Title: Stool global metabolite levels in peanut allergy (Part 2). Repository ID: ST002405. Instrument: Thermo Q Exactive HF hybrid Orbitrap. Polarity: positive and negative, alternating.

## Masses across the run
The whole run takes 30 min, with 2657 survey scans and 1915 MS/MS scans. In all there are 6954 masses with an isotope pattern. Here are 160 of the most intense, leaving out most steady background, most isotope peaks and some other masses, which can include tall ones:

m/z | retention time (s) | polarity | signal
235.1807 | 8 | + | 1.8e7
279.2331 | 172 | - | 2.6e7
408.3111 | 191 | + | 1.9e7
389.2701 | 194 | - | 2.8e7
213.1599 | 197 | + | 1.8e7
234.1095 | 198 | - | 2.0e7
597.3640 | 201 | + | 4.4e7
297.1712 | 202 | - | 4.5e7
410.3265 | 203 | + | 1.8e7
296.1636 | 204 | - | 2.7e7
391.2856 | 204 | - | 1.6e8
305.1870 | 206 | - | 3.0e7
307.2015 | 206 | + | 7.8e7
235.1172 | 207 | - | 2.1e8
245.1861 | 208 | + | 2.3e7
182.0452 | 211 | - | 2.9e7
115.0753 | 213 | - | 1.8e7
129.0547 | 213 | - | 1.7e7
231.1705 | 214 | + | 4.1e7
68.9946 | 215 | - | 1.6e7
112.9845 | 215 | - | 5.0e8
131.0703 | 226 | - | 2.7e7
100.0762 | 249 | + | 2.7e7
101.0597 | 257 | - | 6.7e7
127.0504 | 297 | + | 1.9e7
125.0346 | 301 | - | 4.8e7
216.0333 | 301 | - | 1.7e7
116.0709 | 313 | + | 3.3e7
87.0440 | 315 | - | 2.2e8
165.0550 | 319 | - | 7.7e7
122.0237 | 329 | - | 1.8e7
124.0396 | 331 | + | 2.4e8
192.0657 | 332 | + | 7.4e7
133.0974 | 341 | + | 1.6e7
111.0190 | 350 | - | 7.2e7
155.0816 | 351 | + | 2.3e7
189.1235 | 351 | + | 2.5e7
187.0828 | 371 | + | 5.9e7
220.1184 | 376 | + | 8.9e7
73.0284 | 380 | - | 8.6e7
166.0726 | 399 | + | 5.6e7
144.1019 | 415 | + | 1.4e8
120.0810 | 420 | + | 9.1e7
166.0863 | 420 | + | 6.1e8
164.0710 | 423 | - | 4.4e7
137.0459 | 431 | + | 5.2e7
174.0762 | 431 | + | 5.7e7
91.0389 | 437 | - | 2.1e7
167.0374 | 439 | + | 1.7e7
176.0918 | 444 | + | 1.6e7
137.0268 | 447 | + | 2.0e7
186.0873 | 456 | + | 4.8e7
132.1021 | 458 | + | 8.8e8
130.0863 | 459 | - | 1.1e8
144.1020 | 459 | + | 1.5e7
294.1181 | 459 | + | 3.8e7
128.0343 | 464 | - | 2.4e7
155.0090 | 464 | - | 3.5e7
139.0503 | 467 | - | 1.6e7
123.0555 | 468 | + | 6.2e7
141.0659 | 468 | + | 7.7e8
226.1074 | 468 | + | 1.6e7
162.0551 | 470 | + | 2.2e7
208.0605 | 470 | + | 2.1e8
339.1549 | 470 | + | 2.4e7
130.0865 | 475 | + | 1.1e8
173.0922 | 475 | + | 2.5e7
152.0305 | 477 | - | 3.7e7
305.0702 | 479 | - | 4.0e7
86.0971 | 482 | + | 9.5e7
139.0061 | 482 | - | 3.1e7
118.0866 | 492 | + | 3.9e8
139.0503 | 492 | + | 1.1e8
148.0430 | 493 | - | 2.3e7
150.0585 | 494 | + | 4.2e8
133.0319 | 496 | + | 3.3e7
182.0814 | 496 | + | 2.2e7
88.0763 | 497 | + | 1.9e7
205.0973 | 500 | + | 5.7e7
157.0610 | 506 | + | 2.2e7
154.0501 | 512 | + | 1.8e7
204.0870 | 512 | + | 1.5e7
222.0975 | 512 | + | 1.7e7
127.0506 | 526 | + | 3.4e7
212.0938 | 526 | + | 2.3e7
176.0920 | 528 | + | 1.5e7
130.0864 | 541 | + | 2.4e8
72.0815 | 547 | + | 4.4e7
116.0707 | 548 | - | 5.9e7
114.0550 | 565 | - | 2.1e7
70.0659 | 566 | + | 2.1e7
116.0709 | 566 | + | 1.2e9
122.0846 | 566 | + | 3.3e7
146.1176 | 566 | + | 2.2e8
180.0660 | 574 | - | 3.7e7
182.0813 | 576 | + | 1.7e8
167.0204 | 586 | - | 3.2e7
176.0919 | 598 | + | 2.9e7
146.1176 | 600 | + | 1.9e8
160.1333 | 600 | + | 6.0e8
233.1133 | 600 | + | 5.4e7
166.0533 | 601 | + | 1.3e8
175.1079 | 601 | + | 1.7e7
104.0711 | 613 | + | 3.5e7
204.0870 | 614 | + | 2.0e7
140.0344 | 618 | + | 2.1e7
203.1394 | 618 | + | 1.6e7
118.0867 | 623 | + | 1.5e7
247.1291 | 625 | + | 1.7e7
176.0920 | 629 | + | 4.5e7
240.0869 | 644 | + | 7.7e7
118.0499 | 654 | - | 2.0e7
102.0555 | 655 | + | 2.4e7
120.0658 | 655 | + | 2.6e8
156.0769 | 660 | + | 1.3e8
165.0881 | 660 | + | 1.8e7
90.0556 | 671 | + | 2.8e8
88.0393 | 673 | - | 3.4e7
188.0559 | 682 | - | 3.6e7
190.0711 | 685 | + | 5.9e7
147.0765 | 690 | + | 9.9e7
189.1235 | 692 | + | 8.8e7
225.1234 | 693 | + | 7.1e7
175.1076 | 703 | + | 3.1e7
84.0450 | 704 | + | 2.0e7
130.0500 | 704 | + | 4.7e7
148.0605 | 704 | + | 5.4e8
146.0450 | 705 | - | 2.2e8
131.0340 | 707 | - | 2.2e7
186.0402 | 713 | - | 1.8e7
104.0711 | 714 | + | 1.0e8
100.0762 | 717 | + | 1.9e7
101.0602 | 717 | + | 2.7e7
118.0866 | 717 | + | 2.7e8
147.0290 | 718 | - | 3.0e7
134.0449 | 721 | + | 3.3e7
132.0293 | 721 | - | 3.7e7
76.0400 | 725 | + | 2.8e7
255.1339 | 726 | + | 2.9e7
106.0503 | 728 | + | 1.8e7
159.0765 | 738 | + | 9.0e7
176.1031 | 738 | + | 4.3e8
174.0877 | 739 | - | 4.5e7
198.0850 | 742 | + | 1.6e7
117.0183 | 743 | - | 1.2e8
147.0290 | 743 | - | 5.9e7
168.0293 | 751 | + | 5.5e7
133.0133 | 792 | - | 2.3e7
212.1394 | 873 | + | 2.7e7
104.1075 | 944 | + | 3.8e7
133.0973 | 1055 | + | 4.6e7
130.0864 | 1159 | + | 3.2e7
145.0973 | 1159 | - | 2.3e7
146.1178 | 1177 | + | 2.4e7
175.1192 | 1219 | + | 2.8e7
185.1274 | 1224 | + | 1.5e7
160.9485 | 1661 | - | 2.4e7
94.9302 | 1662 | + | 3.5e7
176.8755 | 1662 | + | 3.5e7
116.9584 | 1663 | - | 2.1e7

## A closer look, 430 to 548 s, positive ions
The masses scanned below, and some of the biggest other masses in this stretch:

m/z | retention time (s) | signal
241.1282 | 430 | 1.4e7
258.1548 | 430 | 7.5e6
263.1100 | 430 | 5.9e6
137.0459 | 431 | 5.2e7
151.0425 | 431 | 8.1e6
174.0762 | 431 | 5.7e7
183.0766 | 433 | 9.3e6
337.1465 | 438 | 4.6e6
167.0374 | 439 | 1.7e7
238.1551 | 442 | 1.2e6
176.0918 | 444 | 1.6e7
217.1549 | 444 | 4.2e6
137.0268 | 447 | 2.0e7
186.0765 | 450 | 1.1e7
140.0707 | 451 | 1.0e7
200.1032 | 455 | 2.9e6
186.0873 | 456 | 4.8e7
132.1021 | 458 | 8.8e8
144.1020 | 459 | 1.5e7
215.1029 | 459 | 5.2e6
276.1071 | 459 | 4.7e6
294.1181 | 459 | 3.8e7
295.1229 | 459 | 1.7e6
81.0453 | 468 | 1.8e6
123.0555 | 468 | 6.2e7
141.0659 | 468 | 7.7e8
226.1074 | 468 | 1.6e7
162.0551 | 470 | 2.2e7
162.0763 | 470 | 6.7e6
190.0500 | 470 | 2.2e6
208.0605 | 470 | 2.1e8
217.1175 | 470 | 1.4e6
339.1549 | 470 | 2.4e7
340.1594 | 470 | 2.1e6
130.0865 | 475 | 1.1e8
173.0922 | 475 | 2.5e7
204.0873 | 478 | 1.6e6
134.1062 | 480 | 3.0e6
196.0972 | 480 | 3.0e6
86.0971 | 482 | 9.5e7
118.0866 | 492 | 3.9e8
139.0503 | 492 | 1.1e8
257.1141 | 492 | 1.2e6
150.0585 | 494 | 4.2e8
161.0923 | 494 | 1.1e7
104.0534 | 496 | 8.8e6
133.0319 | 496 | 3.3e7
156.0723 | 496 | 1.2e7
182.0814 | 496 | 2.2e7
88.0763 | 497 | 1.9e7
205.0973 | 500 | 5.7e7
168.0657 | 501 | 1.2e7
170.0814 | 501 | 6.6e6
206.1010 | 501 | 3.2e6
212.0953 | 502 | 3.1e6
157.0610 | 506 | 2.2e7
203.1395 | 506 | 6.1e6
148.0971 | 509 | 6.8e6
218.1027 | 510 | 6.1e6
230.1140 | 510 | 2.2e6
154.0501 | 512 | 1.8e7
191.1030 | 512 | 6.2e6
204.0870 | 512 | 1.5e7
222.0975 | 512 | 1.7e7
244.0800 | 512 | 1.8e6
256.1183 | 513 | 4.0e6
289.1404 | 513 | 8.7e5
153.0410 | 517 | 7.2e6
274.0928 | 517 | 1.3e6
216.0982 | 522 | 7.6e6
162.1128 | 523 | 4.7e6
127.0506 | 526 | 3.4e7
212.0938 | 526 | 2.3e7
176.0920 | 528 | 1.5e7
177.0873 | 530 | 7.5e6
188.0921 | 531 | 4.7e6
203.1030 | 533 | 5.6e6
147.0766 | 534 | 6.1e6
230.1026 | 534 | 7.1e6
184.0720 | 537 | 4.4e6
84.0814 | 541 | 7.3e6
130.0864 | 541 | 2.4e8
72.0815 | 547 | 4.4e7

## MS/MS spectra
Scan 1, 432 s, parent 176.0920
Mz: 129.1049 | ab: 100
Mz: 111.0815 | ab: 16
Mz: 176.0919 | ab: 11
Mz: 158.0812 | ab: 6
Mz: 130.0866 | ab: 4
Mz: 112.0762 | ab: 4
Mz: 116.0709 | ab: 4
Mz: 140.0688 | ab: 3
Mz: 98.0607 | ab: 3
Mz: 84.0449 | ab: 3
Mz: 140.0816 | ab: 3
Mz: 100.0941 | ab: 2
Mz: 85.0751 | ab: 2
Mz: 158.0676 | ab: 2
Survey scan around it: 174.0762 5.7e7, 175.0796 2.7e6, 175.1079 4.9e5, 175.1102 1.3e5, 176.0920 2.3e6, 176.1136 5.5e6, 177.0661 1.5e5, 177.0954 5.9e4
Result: The ion is C7H14NO4+. Much of the strong signal is not assigned to this ion. The spectrum may be mixed.

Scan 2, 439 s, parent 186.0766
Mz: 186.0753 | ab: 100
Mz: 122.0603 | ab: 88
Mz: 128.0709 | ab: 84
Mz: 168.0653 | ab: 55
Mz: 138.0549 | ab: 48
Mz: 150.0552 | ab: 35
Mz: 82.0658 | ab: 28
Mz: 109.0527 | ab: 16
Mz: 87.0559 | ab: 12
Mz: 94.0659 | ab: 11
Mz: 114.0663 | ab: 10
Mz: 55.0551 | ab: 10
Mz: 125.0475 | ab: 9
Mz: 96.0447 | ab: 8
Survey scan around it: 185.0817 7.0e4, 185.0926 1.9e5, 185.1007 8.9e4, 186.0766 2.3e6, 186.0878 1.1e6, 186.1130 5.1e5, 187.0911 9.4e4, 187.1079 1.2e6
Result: The ion is C8H12NO4+.
Fragment ions: m/z 55.0551 C4H7+ loss of C4H5NO4; m/z 82.0658 C5H8N+ loss of C3H4O4; m/z 94.0659 C6H8N+ loss of C2H4O4; m/z 96.0447 C5H6NO+ loss of C3H6O3; m/z 109.0527 C6H7NO+•; m/z 122.0603 C7H8NO+ loss of CH2O2 + H2O; m/z 125.0475 C6H7NO2+•; m/z 128.0709 C6H10NO2+ loss of C2H2O2; m/z 138.0549 C7H8NO2+ loss of CH4O2; m/z 150.0552 C8H8NO2+ loss of 2 H2O; m/z 168.0653 C8H10NO3+ loss of H2O; m/z 186.0753 C8H12NO4+ (precursor)

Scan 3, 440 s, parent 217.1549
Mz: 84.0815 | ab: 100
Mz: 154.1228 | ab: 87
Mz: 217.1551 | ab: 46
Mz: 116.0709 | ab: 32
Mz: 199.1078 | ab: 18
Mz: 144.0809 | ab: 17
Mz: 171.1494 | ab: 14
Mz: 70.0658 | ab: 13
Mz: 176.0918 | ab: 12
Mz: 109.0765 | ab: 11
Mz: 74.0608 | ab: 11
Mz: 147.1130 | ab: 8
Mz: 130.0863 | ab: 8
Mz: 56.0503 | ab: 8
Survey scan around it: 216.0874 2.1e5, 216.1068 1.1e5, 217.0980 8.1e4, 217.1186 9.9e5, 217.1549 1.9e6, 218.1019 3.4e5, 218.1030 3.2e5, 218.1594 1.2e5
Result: Ion C10H21N2O3+, likely [M+H]+ of C10H20N2O3; structure open. Likely class: Carboxylic acids and derivatives.
Fragment ions: m/z 56.0503 C3H6N+ loss of C7H15NO3; m/z 70.0658 C4H8N+ loss of C6H13NO3; m/z 74.0608 C3H8NO+ loss of C7H13NO2; m/z 84.0815 C5H10N+ loss of C5H11NO3; m/z 109.0765 C6H9N2+; m/z 116.0709 C5H10NO2+ loss of C5H11NO; m/z 130.0863 C6H12NO2+ loss of C4H9NO; m/z 147.1130 C6H15N2O2+ loss of C4H6O; m/z 154.1228 C9H16NO+ loss of CH5NO2; m/z 171.1494 C9H19N2O+ loss of CH2O2; m/z 217.1551 C10H21N2O3+ (precursor)
Candidates for C10H20N2O3 [M+H]+, with the chance of each: Lys-C4:0, CCCC(=O)NC(CCCCN)C(=O)O (0.08); Ornithine-C5:0, CCCCC(=O)NC(CCCN)C(=O)O (0.06); other (0.86)

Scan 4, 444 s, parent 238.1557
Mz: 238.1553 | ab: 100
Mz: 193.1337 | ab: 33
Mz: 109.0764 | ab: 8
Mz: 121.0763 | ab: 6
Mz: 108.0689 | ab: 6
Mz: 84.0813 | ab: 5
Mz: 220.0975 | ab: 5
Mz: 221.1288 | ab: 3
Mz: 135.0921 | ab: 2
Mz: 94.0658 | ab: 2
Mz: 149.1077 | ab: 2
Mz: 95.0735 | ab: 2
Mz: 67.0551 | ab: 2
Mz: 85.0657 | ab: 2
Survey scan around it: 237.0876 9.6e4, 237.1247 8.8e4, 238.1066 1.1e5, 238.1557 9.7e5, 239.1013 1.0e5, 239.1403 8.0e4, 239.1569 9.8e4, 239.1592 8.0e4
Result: The ion is C12H20N3O2+. Likely class: Carboxylic acids and derivatives.
Fragment ions: m/z 67.0551 C5H7+ loss of C7H13N3O2; m/z 84.0813 C5H10N+ loss of C7H10N2O2; m/z 85.0657 C5H9O+ loss of C7H11N3O; m/z 94.0658 C6H8N+ loss of C6H12N2O2; m/z 108.0689 C6H8N2+•; m/z 109.0764 C6H9N2+ loss of C6H11NO2; m/z 121.0763 C7H9N2+ loss of C5H11NO2; m/z 135.0921 C8H11N2+ loss of C4H9NO2; m/z 149.1077 C9H13N2+ loss of C3H7NO2; m/z 193.1337 C11H17N2O+ loss of CH3NO; m/z 221.1288 C12H17N2O2+ loss of NH3; m/z 238.1553 C12H20N3O2+ (precursor)

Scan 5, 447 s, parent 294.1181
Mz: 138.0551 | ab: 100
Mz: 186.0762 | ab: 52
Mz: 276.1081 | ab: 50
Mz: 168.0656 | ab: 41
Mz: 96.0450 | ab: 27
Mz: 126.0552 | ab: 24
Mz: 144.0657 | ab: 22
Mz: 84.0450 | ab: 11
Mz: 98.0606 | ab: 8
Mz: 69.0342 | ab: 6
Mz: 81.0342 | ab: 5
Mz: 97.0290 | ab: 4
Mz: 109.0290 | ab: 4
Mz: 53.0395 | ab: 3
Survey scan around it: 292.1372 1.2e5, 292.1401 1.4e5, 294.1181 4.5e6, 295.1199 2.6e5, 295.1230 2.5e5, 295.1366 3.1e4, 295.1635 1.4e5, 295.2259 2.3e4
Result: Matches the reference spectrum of N-Acetylmuramic Acid. Formula C11H19NO8, ion [M+H]+, structure CC(=O)NC1C(O)OC(CO)C(O)C1OC(C)C(=O)O. A positional isomer or stereoisomer could give the same spectrum. Belongs to Organooxygen compounds.
Fragment ions: m/z 81.0342 C5H5O+; m/z 84.0450 C4H6NO+; m/z 96.0450 C5H6NO+ loss of C6H14O7; m/z 97.0290 C5H5O2+ loss of C6H15NO6; m/z 98.0606 C5H8NO+ loss of C6H12O7; m/z 109.0290 C6H5O2+; m/z 126.0552 C6H8NO2+ loss of C5H12O6; m/z 138.0551 C7H8NO2+; m/z 144.0657 C6H10NO3+ loss of C5H10O5; m/z 168.0656 C8H10NO3+; m/z 186.0762 C8H12NO4+ loss of C3H8O4; m/z 276.1081 C11H18NO7+ loss of H2O

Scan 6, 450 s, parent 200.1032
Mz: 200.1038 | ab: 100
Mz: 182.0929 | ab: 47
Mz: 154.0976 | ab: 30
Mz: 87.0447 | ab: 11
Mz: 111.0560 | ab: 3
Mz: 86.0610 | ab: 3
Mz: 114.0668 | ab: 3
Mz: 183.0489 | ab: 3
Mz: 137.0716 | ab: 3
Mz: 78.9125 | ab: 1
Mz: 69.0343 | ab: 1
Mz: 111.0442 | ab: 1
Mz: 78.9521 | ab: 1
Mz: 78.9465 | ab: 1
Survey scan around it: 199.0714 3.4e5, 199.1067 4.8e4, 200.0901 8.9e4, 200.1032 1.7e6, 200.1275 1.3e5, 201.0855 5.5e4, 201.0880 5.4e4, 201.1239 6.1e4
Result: Ion C8H14N3O3+, likely [M+H]+ of C8H13N3O3; structure open. Likely class: Carboxylic acids and derivatives.
Fragment ions: m/z 86.0610 C4H8NO+ loss of C4H6N2O2; m/z 87.0447 C4H7O2+ loss of C4H7N3O; m/z 111.0560 C5H7N2O+ loss of C3H7NO2; m/z 114.0668 C4H8N3O+ loss of C4H6O2; m/z 137.0716 C7H9N2O+ loss of CH5NO2; m/z 154.0976 C7H12N3O+ loss of CH2O2; m/z 182.0929 C8H12N3O2+ loss of H2O; m/z 200.1038 C8H14N3O3+ (precursor)
Candidates for C8H13N3O3 [M+H]+, with the chance of each: 4-(2-imino-3-methyl-5-oxoimidazolidin-1-yl)butanoic acid, CN1CC(=O)N(CCCC(=O)O)C1=N (0.20); CN1CC(=O)NC1=NCCCC(=O)O (in silico) (0.03); other (0.77)

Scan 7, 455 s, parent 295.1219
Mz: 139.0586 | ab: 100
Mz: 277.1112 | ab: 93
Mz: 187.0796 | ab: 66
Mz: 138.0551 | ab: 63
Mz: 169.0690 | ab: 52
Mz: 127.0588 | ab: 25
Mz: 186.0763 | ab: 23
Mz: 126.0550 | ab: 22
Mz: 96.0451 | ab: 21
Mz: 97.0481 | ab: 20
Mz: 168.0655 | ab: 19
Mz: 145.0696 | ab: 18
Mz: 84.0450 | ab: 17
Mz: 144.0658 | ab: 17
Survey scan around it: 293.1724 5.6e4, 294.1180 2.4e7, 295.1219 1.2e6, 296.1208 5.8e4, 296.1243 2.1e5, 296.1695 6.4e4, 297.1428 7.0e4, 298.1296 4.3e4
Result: The ion is C11H20NO8+. The selected precursor is its M+1 isotope peak.

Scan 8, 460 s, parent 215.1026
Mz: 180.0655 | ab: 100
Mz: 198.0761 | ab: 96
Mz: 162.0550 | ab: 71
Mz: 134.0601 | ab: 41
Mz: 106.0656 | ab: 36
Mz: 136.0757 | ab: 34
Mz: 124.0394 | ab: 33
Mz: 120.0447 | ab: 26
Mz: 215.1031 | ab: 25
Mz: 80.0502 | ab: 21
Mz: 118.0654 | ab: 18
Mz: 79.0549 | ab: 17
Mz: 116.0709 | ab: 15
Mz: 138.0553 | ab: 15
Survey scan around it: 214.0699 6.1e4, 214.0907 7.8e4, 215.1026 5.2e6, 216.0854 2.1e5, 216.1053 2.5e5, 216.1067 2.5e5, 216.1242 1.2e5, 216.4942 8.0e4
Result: The ion is C9H15N2O4+.
Fragment ions: m/z 79.0549 C6H7+ loss of C3H8N2O4; m/z 80.0502 C5H6N+ loss of C4H9NO4; m/z 106.0656 C7H8N+ loss of C2H7NO4; m/z 116.0709 C5H10NO2+ loss of C4H5NO2; m/z 118.0654 C8H8N+; m/z 120.0447 C7H6NO+; m/z 124.0394 C6H6NO2+ loss of C3H9NO2; m/z 134.0601 C8H8NO+; m/z 136.0757 C8H10NO+ loss of CH5NO3; m/z 138.0553 C7H8NO2+ loss of C2H7NO2; m/z 162.0550 C9H8NO2+ loss of 2 H2O + NH3; m/z 180.0655 C9H10NO3+ loss of H2O + NH3; m/z 198.0761 C9H12NO4+ loss of NH3; m/z 215.1031 C9H15N2O4+ (precursor)

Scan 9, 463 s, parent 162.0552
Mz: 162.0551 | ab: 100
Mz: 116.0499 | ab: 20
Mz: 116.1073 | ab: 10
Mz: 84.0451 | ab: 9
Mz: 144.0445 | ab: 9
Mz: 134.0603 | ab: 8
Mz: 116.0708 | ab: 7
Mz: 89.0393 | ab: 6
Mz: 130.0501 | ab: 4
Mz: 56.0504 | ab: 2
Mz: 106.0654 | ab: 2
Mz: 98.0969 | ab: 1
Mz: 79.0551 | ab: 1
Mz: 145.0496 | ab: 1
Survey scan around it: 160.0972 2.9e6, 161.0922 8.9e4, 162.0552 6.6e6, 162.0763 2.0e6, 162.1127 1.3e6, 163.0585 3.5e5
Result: Ion C9H8NO2+, likely [M+H]+ of C9H7NO2; structure open.
Fragment ions: m/z 79.0551 C6H7+ loss of C3HNO2; m/z 89.0393 C7H5+ loss of C2H3NO2; m/z 106.0654 C7H8N+ loss of C2O2; m/z 116.0499 C8H6N+ loss of CH2O2; m/z 134.0603 C8H8NO+ loss of CO; m/z 144.0445 C9H6NO+ loss of H2O; m/z 162.0551 C9H8NO2+ (precursor)
Candidates for C9H7NO2 [M+H]+, with the chance of each: 2,8-Quinolinediol, O=c1ccc2cccc(O)c2[nH]1 (0.07); Quinoline-4,8-diol, Oc1ccnc2c(O)cccc12 (0.07); 3-hydroxy-1H-quinolin-2-one, O=c1[nH]c2ccccc2cc1O (0.04); 4,6-Dihydroxyquinoline, O=c1cc[nH]c2ccc(O)cc12 (0.04); 1,5-isoquinolinediol, O=c1[nH]ccc2c(O)cccc12 (0.03); other (0.75)

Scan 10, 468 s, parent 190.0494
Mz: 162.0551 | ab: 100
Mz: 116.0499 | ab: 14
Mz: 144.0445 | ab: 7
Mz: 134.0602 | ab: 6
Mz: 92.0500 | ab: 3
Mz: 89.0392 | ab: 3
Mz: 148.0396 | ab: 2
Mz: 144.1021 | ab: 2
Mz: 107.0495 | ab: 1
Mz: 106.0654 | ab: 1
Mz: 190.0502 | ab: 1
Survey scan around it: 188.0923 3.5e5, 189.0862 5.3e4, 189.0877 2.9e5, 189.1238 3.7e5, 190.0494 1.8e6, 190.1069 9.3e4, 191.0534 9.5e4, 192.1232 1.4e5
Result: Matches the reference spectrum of Kynurenic acid. Formula C10H7NO3, ion [M+H]+, structure O=C(O)c1cc(=O)c2ccccc2[nH]1. Alternative with the same formula: 1-oxo-1,2-dihydroisoquinoline-3-carboxylic acid (O=C(O)c1cc2ccccc2c(=O)[nH]1). Class: Organoheterocyclic compounds / Quinolines and derivatives.
Fragment ions: m/z 89.0392 C7H5+ loss of C3H3NO3; m/z 116.0499 C8H6N+ loss of C2H2O3; m/z 134.0602 C8H8NO+ loss of C2O2; m/z 144.0445 C9H6NO+ loss of CH2O2; m/z 162.0551 C9H8NO2+ loss of CO; m/z 190.0502 C10H8NO3+ (precursor)

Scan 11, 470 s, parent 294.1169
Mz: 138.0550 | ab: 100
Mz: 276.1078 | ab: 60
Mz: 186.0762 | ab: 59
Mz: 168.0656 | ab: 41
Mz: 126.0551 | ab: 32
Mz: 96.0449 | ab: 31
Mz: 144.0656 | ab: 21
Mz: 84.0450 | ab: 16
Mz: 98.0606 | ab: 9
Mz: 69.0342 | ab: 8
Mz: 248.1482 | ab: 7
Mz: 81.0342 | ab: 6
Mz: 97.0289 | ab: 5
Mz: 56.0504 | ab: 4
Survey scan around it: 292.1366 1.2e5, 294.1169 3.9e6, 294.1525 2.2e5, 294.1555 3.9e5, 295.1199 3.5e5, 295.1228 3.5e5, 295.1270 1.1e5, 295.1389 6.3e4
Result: Level 2: N-Acetylmuramic Acid | C11H19NO8 | [M+H]+ | CC(=O)NC1C(O)OC(CO)C(O)C1OC(C)C(=O)O A positional isomer or stereoisomer could give the same spectrum. (Organic oxygen compounds > Organooxygen compounds).
Fragment ions: m/z 81.0342 C5H5O+; m/z 84.0450 C4H6NO+; m/z 96.0449 C5H6NO+ loss of C6H14O7; m/z 97.0289 C5H5O2+ loss of C6H15NO6; m/z 98.0606 C5H8NO+ loss of C6H12O7; m/z 126.0551 C6H8NO2+ loss of C5H12O6; m/z 138.0550 C7H8NO2+; m/z 144.0656 C6H10NO3+ loss of C5H10O5; m/z 168.0656 C8H10NO3+; m/z 186.0762 C8H12NO4+ loss of C3H8O4; m/z 276.1078 C11H18NO7+ loss of H2O

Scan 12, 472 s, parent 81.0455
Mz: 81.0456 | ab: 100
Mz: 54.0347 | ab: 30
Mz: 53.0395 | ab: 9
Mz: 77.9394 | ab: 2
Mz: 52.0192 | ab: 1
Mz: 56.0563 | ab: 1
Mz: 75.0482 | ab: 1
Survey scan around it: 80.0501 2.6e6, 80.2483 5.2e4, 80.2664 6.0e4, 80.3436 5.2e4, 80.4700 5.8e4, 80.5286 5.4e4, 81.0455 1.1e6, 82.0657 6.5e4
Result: Mass differences fit HCN to 54.0347. Candidate ion formulas, none certain: C4H5N2+, score 0.54. The first would be C4H4N2 as [M+H]+. If C4H5N2+: assigned product ions: 54.0347 C3H4N+, 52.0192 C3H2N+. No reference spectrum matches.

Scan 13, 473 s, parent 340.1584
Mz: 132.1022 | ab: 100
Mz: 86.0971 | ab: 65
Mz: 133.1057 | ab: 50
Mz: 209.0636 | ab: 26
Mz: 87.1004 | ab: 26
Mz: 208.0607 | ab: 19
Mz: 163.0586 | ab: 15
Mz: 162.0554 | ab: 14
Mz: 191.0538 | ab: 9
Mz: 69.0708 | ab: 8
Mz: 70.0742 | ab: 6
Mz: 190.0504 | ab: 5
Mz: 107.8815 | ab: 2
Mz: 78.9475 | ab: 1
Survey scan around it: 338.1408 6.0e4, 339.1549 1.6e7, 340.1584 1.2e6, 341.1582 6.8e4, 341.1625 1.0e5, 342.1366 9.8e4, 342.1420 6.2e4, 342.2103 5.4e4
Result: Small ions: 86.0971 C5H12N+, 69.0708 C5H9+. Commonly read as 86.0971 (leucine or isoleucine immonium), though other structures fit. No confident formula. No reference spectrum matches.

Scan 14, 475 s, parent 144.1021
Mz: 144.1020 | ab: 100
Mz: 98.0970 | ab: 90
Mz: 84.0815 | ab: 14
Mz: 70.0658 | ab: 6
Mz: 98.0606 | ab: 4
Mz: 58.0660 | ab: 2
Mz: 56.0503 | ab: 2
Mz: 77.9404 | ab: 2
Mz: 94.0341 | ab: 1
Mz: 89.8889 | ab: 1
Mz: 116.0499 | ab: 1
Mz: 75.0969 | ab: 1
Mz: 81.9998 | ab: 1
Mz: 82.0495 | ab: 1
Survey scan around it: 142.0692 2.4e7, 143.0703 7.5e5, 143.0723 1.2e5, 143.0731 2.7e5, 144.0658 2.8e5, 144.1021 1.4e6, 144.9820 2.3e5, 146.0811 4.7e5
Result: The ion is C7H14NO2+.
Fragment ions: m/z 70.0658 C4H8N+ loss of C3H6O2; m/z 84.0815 C5H10N+ loss of C2H4O2; m/z 98.0606 C5H8NO+ loss of C2H6O; m/z 98.0970 C6H12N+ loss of CH2O2; m/z 144.1020 C7H14NO2+ (precursor)

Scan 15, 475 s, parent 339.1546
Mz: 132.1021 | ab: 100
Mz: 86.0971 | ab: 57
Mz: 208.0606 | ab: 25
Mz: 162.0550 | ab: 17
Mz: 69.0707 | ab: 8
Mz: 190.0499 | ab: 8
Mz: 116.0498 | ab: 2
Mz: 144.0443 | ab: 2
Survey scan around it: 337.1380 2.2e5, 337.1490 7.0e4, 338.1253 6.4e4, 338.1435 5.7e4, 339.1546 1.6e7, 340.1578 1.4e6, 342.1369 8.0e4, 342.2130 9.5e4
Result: Best ion formula, uncertain: C16H23N2O6+. Likely class: Carboxylic acids and derivatives.
Fragment ions: m/z 69.0707 C5H9+; m/z 86.0971 C5H12N+; m/z 132.1021 C6H14NO2+; m/z 162.0550 C9H8NO2+ loss of C7H15NO4; m/z 190.0499 C10H8NO3+ loss of C6H15NO3; m/z 208.0606 C10H10NO4+ loss of C6H13NO2

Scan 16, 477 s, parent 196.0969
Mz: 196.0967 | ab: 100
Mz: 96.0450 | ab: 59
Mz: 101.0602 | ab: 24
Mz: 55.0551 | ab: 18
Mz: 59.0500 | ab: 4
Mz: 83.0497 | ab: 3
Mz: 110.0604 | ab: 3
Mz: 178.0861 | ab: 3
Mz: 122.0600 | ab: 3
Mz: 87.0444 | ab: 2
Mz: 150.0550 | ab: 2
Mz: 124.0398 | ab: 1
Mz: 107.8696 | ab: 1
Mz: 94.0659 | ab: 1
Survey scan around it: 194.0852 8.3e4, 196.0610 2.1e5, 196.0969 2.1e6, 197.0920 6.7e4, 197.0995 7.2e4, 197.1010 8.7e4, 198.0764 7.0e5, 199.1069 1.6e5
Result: The ion is C10H14NO3+.
Fragment ions: m/z 55.0551 C4H7+ loss of C6H7NO3; m/z 59.0500 C3H7O+ loss of C7H7NO2; m/z 83.0497 C5H7O+ loss of C5H7NO2; m/z 96.0450 C5H6NO+ loss of C5H8O2; m/z 101.0602 C5H9O2+ loss of C5H5NO; m/z 110.0604 C6H8NO+ loss of C4H6O2; m/z 122.0600 C7H8NO+ loss of C3H6O2; m/z 178.0861 C10H12NO2+ loss of H2O; m/z 196.0967 C10H14NO3+ (precursor)
Candidates for C10H13NO3 [M+H]+, with the chance of each: 5-(4-oxo-1-pyridinyl)pentanoic acid, O=C(O)CCCCn1ccc(=O)cc1 (0.14); O=C([O-])CCCC[n+]1cccc(O)c1 (in silico) (0.03); other (0.83)

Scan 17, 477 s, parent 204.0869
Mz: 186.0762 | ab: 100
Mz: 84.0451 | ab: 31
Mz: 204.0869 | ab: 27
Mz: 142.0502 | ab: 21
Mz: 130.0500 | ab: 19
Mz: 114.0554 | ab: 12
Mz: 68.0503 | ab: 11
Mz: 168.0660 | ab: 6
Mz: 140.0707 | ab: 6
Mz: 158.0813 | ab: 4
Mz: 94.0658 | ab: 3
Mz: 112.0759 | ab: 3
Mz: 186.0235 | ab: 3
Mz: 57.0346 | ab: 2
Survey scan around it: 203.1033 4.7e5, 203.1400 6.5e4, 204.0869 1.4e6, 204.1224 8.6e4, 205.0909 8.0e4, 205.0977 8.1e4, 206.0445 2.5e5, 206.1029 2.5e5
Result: The ion is C8H14NO5+. Likely class: Carboxylic acids and derivatives.
Fragment ions: m/z 68.0503 C4H6N+ loss of C4H8O5; m/z 84.0451 C4H6NO+ loss of C4H8O4; m/z 114.0554 C5H8NO2+ loss of C3H6O3; m/z 130.0500 C5H8NO3+ loss of C3H6O2; m/z 140.0707 C7H10NO2+ loss of CH2O2 + H2O; m/z 142.0502 C6H8NO3+ loss of C2H6O2; m/z 168.0660 C8H10NO3+ loss of 2 H2O; m/z 186.0762 C8H12NO4+ loss of H2O; m/z 204.0869 C8H14NO5+ (precursor)

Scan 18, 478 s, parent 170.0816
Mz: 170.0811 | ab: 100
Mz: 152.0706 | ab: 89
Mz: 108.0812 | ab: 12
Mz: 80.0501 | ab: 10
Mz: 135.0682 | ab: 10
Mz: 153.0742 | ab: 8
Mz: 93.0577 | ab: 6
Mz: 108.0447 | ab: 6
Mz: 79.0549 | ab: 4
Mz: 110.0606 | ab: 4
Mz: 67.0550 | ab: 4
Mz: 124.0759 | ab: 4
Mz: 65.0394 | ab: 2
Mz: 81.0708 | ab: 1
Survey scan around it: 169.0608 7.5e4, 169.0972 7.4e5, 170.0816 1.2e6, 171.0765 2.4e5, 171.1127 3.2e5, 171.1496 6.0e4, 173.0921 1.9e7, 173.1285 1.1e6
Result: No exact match. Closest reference: 5-acetyl-2,6-dimethyl-2,3-dihydro-1H-pyridin-4-one, CC(=O)C1=C(C)NC(C)CC1=O ([M+H]+ 168.1019), shifted by +1.9793 (+O -CH2). Likely C8H11NO3, observed as [M+H]+. The formula is firmer than the structure.
Fragment ions: m/z 79.0549 C6H7+ loss of C2H5NO3; m/z 80.0501 C5H6N+ loss of C3H6O3; m/z 81.0708 C6H9+ loss of C2H3NO3; m/z 108.0447 C6H6NO+ loss of C2H6O2; m/z 108.0812 C7H10N+ loss of CH2O3; m/z 110.0606 C6H8NO+ loss of C2H4O2; m/z 124.0759 C7H10NO+ loss of CH2O2; m/z 135.0682 C8H9NO+•; m/z 152.0706 C8H10NO2+ loss of H2O; m/z 170.0811 C8H12NO3+ (precursor)

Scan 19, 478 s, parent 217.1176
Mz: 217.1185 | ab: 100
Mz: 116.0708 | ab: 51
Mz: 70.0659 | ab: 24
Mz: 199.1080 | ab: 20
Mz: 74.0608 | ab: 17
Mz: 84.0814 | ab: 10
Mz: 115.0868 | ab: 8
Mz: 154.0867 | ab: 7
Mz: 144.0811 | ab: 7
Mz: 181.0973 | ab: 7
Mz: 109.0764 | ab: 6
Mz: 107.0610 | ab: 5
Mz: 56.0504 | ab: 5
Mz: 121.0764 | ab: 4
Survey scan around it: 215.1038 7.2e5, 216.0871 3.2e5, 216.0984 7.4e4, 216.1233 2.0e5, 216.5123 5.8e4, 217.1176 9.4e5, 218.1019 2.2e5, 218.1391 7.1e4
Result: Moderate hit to H-thr-pro-oh, CC(O)C(N)C(=O)N1CCCC1C(=O)O; C9H16N2O4 as [M+H]+. The formula is firmer than the structure. Compound class: Organic acids and derivatives / Carboxylic acids and derivatives.
Fragment ions: m/z 56.0504 C3H6N+ loss of C6H11NO4; m/z 70.0659 C4H8N+ loss of C5H9NO4; m/z 74.0608 C3H8NO+ loss of C6H9NO3; m/z 84.0814 C5H10N+ loss of C4H7NO4; m/z 115.0868 C5H11N2O+ loss of C4H6O3; m/z 116.0708 C5H10NO2+ loss of C4H7NO2; m/z 154.0867 C8H12NO2+ loss of CH5NO2; m/z 181.0973 C9H13N2O2+ loss of 2 H2O; m/z 199.1080 C9H15N2O3+ loss of H2O; m/z 217.1185 C9H17N2O4+ (precursor)

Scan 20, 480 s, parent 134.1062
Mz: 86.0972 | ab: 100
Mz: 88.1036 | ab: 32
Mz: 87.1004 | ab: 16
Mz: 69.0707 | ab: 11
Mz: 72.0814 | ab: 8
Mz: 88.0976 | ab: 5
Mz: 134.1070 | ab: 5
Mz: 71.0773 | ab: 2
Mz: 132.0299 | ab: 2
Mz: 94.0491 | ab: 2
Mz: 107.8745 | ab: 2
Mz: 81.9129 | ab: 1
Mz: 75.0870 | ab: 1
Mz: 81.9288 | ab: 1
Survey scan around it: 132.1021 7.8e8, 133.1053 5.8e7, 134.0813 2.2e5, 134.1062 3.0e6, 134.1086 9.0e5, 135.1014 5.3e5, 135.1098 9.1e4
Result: Small ions: 86.0972 C5H12N+, 72.0814 C4H10N+, 69.0707 C5H9+. Commonly read as 86.0972 (leucine or isoleucine immonium), though other structures fit. No confident formula. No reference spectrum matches.

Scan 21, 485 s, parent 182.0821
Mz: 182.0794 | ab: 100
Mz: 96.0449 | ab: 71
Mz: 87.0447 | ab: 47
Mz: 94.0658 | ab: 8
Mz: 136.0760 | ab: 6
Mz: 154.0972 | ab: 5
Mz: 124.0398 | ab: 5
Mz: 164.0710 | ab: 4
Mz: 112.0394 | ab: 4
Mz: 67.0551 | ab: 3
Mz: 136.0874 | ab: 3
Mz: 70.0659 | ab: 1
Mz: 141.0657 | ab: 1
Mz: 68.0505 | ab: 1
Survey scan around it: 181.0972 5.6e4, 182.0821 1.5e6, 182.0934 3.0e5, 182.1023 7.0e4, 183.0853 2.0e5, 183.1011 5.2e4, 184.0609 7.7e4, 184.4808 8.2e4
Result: Candidate ion formulas, none certain: C9H12NO3+, score 0.87. The first would be C9H11NO3 as [M+H]+. If C9H12NO3+: peaks explained: 164.0710 C9H10NO2+, 136.0760 C8H10NO+, 124.0398 C6H6NO2+, 112.0394 C5H6NO2+, 96.0449 C5H6NO+, 94.0658 C6H8N+, 87.0447 C4H7O2+, 67.0551 C5H7+. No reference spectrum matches. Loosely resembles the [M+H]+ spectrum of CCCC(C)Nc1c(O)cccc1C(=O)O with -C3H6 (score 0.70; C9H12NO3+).

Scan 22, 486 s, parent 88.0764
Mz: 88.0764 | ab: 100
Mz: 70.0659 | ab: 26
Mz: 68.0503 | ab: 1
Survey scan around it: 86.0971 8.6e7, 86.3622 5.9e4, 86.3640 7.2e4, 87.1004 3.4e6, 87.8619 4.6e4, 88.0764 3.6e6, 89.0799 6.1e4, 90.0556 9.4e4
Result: The ion is C4H10NO+. Possibly formed in the source.
Fragment ions: m/z 70.0659 C4H8N+ loss of H2O; m/z 88.0764 C4H10NO+ (precursor)

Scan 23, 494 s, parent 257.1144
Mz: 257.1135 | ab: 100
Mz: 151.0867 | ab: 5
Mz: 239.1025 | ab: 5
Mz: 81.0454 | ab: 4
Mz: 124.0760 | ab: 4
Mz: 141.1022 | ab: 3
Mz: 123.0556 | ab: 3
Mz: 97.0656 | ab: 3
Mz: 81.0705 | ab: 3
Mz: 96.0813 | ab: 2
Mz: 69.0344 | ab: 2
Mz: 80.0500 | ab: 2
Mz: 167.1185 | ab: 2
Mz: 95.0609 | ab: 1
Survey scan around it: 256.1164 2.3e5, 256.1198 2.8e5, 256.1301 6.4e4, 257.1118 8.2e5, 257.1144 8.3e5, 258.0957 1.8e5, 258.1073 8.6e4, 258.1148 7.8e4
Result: Best ion formula, uncertain: C11H17N2O5+.
Fragment ions: m/z 69.0344 C4H5O+ loss of C7H12N2O4; m/z 80.0500 C5H6N+ loss of C6H11NO5; m/z 81.0454 C4H5N2+ loss of C7H12O5; m/z 81.0705 C6H9+ loss of C5H8N2O5; m/z 95.0609 C5H7N2+ loss of C6H10O5; m/z 96.0813 C6H10N+ loss of C5H7NO5; m/z 97.0656 C6H9O+ loss of C5H8N2O4; m/z 123.0556 C6H7N2O+ loss of C5H10O4; m/z 124.0760 C7H10NO+ loss of C4H7NO4; m/z 141.1022 C7H13N2O+ loss of C4H4O4; m/z 151.0867 C8H11N2O+ loss of C3H6O4; m/z 167.1185 C9H15N2O+ loss of C2H2O4; m/z 239.1025 C11H15N2O4+ loss of H2O; m/z 257.1135 C11H17N2O5+ (precursor)

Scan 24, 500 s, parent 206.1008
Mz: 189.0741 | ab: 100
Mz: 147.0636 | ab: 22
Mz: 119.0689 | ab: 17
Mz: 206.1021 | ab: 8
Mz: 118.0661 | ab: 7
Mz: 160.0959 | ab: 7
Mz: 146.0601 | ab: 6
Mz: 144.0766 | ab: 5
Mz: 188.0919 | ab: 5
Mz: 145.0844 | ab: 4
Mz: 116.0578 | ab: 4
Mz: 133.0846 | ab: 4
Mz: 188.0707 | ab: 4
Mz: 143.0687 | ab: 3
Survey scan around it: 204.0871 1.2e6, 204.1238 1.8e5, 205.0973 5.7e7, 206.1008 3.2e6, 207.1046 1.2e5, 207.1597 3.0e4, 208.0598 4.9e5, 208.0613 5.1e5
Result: Reads as magnesium adduct ion (MgC8H17NO2Na+).

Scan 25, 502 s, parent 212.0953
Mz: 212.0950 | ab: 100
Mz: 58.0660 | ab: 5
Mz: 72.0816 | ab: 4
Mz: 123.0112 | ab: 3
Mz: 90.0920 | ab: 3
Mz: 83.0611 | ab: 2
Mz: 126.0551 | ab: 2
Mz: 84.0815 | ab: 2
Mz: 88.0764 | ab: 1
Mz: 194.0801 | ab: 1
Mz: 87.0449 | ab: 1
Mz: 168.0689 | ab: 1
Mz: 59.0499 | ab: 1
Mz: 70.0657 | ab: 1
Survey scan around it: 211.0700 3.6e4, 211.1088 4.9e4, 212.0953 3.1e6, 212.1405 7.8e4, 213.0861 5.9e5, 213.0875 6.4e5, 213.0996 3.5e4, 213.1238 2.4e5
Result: The ion is C7H18NO4S+.
Fragment ions: m/z 58.0660 C3H8N+ loss of C4H10O4S; m/z 59.0499 C3H7O+ loss of C4H11NO3S; m/z 70.0657 C4H8N+; m/z 72.0816 C4H10N+ loss of C3H8O4S; m/z 84.0815 C5H10N+; m/z 87.0449 C4H7O2+; m/z 88.0764 C4H10NO+ loss of C3H8O3S; m/z 90.0920 C4H12NO+ loss of C3H6O3S; m/z 123.0112 C3H7O3S+ loss of C4H11NO; m/z 126.0551 C6H8NO2+; m/z 168.0689 C5H14NO3S+ loss of C2H4O; m/z 212.0950 C7H18NO4S+ (precursor)

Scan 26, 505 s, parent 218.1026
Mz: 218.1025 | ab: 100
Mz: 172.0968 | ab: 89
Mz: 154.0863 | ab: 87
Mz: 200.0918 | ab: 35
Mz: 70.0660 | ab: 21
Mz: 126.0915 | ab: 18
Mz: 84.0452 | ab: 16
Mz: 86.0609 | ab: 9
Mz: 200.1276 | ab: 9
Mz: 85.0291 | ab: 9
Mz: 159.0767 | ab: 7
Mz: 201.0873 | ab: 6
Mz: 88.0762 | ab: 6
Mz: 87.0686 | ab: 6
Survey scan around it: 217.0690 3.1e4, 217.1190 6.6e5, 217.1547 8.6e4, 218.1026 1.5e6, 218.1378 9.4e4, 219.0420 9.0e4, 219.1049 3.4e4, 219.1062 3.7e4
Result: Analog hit: a known compound | CCNC(CCC(=O)O)C(=O)O | [M+H]+ | delta +42.0106 | +C2H2O. Formula C9H15NO5, [M+H]+. The scaffold is a hypothesis.
Fragment ions: m/z 84.0452 C4H6NO+ loss of C5H10O4; m/z 85.0291 C4H5O2+ loss of C5H11NO3; m/z 126.0915 C7H12NO+ loss of C2H4O4; m/z 154.0863 C8H12NO2+ loss of CH2O2 + H2O; m/z 172.0968 C8H14NO3+ loss of CH2O2; m/z 200.0918 C9H14NO4+ loss of H2O; m/z 218.1025 C9H16NO5+ (precursor)

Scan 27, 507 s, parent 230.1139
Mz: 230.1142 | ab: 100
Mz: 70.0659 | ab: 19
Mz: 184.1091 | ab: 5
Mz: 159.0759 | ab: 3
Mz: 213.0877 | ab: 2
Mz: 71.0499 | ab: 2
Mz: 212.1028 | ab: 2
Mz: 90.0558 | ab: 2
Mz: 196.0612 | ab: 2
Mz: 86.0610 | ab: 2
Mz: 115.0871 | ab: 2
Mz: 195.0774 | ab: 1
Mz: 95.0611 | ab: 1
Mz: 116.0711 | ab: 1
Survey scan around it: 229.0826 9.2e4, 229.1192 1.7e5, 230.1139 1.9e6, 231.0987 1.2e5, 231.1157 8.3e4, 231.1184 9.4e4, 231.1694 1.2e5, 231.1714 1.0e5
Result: The ion is C9H16N3O4+. Likely class: Carboxylic acids and derivatives.
Fragment ions: m/z 70.0659 C4H8N+ loss of C5H8N2O4; m/z 71.0499 C4H7O+ loss of C5H9N3O3; m/z 86.0610 C4H8NO+ loss of C5H8N2O3; m/z 90.0558 C3H8NO2+ loss of C6H8N2O2; m/z 95.0611 C5H7N2+ loss of C4H9NO4; m/z 115.0871 C5H11N2O+ loss of C4H5NO3; m/z 116.0711 C5H10NO2+ loss of C4H6N2O2; m/z 159.0759 C6H11N2O3+ loss of C3H5NO; m/z 184.1091 C8H14N3O2+ loss of CH2O2; m/z 195.0774 C9H11N2O3+ loss of H2O + NH3; m/z 212.1028 C9H14N3O3+ loss of H2O; m/z 213.0877 C9H13N2O4+ loss of NH3; m/z 230.1142 C9H16N3O4+ (precursor)

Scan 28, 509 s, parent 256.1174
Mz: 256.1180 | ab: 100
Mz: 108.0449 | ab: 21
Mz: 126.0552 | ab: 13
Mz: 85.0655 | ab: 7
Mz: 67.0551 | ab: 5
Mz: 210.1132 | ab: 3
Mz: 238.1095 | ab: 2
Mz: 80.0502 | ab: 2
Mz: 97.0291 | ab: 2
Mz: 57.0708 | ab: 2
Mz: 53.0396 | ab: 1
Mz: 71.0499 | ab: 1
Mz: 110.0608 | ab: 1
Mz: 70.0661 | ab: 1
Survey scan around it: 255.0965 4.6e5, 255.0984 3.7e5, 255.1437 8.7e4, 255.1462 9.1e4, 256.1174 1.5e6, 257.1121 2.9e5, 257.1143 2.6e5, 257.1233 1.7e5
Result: The ion is C12H18NO5+.
Fragment ions: m/z 57.0708 C4H9+ loss of C8H9NO5; m/z 67.0551 C5H7+ loss of C7H11NO5; m/z 80.0502 C5H6N+ loss of C7H12O5; m/z 85.0655 C5H9O+ loss of C7H9NO4; m/z 97.0291 C5H5O2+ loss of C7H13NO3; m/z 108.0449 C6H6NO+ loss of C6H12O4; m/z 126.0552 C6H8NO2+ loss of C6H10O3; m/z 210.1132 C11H16NO3+ loss of CH2O2; m/z 256.1180 C12H18NO5+ (precursor)

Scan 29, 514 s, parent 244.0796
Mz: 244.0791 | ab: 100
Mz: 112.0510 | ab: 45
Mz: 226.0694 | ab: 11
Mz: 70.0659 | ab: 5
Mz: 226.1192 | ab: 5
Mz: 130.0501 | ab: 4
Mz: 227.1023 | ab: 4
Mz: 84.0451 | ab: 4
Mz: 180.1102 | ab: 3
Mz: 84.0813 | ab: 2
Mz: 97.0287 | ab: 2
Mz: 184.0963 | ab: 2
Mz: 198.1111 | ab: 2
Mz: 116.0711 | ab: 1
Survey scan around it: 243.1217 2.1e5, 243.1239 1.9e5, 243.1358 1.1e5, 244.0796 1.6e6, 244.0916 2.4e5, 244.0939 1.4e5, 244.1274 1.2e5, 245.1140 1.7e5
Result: The ion is C8H15NNaO6+. This scan alone may not settle the call.

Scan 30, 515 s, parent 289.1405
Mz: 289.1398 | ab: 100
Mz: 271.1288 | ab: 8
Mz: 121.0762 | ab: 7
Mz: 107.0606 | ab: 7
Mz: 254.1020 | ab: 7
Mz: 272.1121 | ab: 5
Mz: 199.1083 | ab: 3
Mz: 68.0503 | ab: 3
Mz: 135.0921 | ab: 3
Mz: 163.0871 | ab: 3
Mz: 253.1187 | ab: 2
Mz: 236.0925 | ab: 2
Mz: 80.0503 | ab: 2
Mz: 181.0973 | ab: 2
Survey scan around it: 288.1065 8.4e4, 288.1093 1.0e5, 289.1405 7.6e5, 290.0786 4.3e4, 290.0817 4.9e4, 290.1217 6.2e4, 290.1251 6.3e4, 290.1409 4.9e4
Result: Best ion formula, uncertain: C12H21N2O6+.
Fragment ions: m/z 68.0503 C4H6N+; m/z 80.0503 C5H6N+; m/z 107.0606 C6H7N2+ loss of C6H14O6; m/z 121.0762 C7H9N2+ loss of C5H12O6; m/z 135.0921 C8H11N2+ loss of C4H10O6; m/z 163.0871 C9H11N2O+; m/z 181.0973 C9H13N2O2+ loss of C3H8O4; m/z 199.1083 C9H15N2O3+ loss of C3H6O3; m/z 236.0925 C12H14NO4+ loss of 2 H2O + NH3; m/z 253.1187 C12H17N2O4+ loss of 2 H2O; m/z 254.1020 C12H16NO5+ loss of H2O + NH3; m/z 271.1288 C12H19N2O5+ loss of H2O; m/z 272.1121 C12H18NO6+ loss of NH3; m/z 289.1398 C12H21N2O6+ (precursor)

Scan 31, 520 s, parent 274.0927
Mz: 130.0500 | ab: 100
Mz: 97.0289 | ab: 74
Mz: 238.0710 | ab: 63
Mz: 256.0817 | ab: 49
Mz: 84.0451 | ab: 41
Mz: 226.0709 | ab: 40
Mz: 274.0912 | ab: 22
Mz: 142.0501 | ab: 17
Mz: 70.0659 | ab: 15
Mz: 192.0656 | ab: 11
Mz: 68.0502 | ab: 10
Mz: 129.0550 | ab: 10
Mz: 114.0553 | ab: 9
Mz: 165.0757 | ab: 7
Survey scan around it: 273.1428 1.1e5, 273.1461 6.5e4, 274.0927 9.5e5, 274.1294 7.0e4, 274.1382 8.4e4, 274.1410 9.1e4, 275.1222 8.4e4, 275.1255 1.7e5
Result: The ion is C11H16NO7+. Likely class: Carboxylic acids and derivatives.
Fragment ions: m/z 68.0502 C4H6N+; m/z 70.0659 C4H8N+; m/z 84.0451 C4H6NO+ loss of C7H10O6; m/z 97.0289 C5H5O2+ loss of C6H11NO5; m/z 114.0553 C5H8NO2+ loss of C6H8O5; m/z 129.0550 C6H9O3+ loss of C5H7NO4; m/z 130.0500 C5H8NO3+ loss of C6H8O4; m/z 142.0501 C6H8NO3+ loss of C5H8O4; m/z 165.0757 C6H13O5+ loss of C5H3NO2; m/z 192.0656 C10H10NO3+; m/z 226.0709 C10H12NO5+ loss of CH4O2; m/z 238.0710 C11H12NO5+ loss of 2 H2O; m/z 256.0817 C11H14NO6+ loss of H2O; m/z 274.0912 C11H16NO7+ (precursor)
Candidates for C11H17NO8 [M+H-H2O]+, with the chance of each: N-Fructosyl pyroglutamate, O=C(O)C1CCC(=O)N1CC1(O)OC(CO)C(O)C1O (0.12); O=C(O)C1CCC(=O)N1CC1(O)OCC(O)C(O)C1O (0.07); O=C(CN1C(=O)CCC1C(=O)O)C(O)C(O)C(O)CO (0.04); other (0.77)

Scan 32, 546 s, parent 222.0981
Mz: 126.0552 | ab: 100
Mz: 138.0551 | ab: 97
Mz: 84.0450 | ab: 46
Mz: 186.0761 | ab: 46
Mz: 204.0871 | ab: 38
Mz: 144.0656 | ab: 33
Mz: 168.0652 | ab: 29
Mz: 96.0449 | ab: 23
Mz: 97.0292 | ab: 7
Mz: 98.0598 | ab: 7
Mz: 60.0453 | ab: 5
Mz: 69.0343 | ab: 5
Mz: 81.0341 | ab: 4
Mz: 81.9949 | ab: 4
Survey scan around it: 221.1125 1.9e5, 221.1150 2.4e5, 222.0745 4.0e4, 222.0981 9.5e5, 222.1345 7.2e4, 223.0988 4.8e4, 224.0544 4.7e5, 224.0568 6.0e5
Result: [M+H]+ of N-acetylglucosamine (C8H15NO6); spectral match. CC(=O)NC1C(O)OC(CO)C(O)C1O The spectrum does not separate it from N-Acetyl-D-Mannosamine (CC(=O)NC(C=O)C(O)C(O)C(O)CO). Belongs to Organic oxygen compounds / Organooxygen compounds.
Fragment ions: m/z 60.0453 C2H6NO+ loss of C6H10O5; m/z 69.0343 C4H5O+ loss of C4H11NO5; m/z 81.0341 C5H5O+; m/z 84.0450 C4H6NO+ loss of C4H10O5; m/z 96.0449 C5H6NO+; m/z 97.0292 C5H5O2+; m/z 98.0598 C5H8NO+ loss of C3H8O5; m/z 126.0552 C6H8NO2+; m/z 138.0551 C7H8NO2+; m/z 144.0656 C6H10NO3+ loss of C2H6O3; m/z 168.0652 C8H10NO3+ loss of 3 H2O; m/z 186.0761 C8H12NO4+ loss of 2 H2O; m/z 204.0871 C8H14NO5+ loss of H2O

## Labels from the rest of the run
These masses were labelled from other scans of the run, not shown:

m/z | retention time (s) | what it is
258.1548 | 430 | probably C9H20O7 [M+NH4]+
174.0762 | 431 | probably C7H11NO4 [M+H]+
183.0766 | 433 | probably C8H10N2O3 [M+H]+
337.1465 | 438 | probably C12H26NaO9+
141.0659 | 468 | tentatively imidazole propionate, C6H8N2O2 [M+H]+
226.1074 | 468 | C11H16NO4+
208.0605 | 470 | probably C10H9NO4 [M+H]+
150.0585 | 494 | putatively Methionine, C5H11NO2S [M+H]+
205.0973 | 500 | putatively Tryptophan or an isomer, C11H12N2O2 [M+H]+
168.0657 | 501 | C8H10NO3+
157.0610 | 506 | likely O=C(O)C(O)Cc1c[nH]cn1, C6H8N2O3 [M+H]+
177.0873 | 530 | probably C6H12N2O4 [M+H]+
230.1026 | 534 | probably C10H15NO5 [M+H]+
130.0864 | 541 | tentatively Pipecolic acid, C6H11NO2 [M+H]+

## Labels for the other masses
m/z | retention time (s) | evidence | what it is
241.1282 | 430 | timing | probably [M+H]+ of the molecule that gives 258.1548 (C9H20O7)
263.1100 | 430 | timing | probably [M+Na]+ of the molecule that gives 258.1548 (C9H20O7)
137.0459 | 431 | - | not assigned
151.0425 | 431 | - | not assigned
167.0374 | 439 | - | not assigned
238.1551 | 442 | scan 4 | C12H20N3O2+
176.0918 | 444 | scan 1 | probably C7H14NO4+ (the spectrum may be mixed)
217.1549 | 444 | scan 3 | probably C10H20N2O3 [M+H]+
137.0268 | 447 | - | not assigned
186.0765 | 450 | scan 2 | C8H12NO4+
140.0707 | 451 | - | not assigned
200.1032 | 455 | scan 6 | probably C8H13N3O3 [M+H]+
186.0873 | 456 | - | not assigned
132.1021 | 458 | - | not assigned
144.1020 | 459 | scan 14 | C7H14NO2+
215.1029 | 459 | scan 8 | C9H15N2O4+
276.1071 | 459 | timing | probably [M+H-H2O]+ of the molecule that gives 294.1181 (putatively N-Acetylmuramic Acid)
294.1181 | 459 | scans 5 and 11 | putatively N-Acetylmuramic Acid, C11H19NO8 [M+H]+
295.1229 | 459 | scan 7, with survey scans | probably an isotope peak of 294.1181
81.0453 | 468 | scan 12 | not assigned
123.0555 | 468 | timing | probably [M+H-H2O]+ of the molecule that gives 141.0659 (tentatively imidazole propionate)
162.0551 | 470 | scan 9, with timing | C9H8NO2+, probably an in-source fragment of the molecule that gives 339.1549 (tentatively C16H23N2O6+)
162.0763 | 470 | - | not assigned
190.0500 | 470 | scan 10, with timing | putatively Kynurenic acid or an isomer, C10H7NO3 [M+H]+, though it may just be [M+H-H2O]+ of the molecule that gives 208.0605 (C10H9NO4)
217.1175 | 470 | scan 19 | tentatively H-thr-pro-oh or an isomer, C9H16N2O4 [M+H]+
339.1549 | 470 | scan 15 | tentatively C16H23N2O6+
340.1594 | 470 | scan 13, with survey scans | probably an isotope peak of 339.1549
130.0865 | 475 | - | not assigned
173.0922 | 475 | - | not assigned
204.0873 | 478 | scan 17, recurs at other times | C8H14NO5+ (perhaps background, or a peak's tail)
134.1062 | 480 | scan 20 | not assigned
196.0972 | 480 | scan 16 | C10H14NO3+
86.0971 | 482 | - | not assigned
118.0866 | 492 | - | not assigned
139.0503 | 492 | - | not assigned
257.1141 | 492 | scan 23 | tentatively C11H17N2O5+
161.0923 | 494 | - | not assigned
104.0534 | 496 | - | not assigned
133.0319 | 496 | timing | probably [M+H-NH3]+ of the molecule that gives 150.0585 (putatively Methionine)
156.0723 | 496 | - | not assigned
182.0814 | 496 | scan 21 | not assigned
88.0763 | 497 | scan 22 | C4H10NO+
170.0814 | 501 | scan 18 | probably C8H11NO3 [M+H]+
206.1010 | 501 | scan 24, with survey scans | probably an isotope peak of 205.0973
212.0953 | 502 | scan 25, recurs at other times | C7H18NO4S+ (perhaps background, or a peak's tail)
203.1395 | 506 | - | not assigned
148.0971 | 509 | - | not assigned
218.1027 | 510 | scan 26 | probably C9H15NO5 [M+H]+
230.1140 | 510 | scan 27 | C9H16N3O4+
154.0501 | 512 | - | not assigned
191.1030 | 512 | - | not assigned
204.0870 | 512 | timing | probably [M+H-H2O]+ of the molecule that gives 222.0975 (putatively N-acetylglucosamine or an isomer)
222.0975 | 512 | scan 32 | putatively N-acetylglucosamine or an isomer, C8H15NO6 [M+H]+
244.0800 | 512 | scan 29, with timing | probably [M+Na]+ of the molecule that gives 222.0975 (putatively N-acetylglucosamine or an isomer)
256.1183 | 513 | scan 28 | C12H18NO5+
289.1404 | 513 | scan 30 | tentatively C12H21N2O6+
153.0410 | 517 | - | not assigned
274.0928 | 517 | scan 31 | C11H16NO7+
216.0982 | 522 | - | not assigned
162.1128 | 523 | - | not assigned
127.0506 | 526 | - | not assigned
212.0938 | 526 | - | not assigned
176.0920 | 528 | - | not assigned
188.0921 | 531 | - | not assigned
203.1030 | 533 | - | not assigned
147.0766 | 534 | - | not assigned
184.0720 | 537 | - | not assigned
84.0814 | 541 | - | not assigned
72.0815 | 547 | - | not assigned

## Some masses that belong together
- At 430 s, 3 masses probably come from one molecule, C9H20O7: 258.1548 [M+NH4]+, 241.1282 [M+H]+ and 263.1100 [M+Na]+.
- At 459 s, 2 masses probably come from one molecule, putatively N-Acetylmuramic Acid (C11H19NO8): 294.1181 [M+H]+ and 276.1071 [M+H-H2O]+.
- At 468 s, 2 masses probably come from one molecule, tentatively imidazole propionate (C6H8N2O2): 141.0659 [M+H]+ and 123.0555 [M+H-H2O]+.
- At 494 s, 2 masses probably come from one molecule, putatively Methionine (C5H11NO2S): 150.0585 [M+H]+ and 133.0319 [M+H-NH3]+.
- At 512 s, 3 masses probably come from one molecule, putatively N-acetylglucosamine or an isomer (C8H15NO6): 222.0975 [M+H]+, 244.0800 [M+Na]+ and 204.0870 [M+H-H2O]+.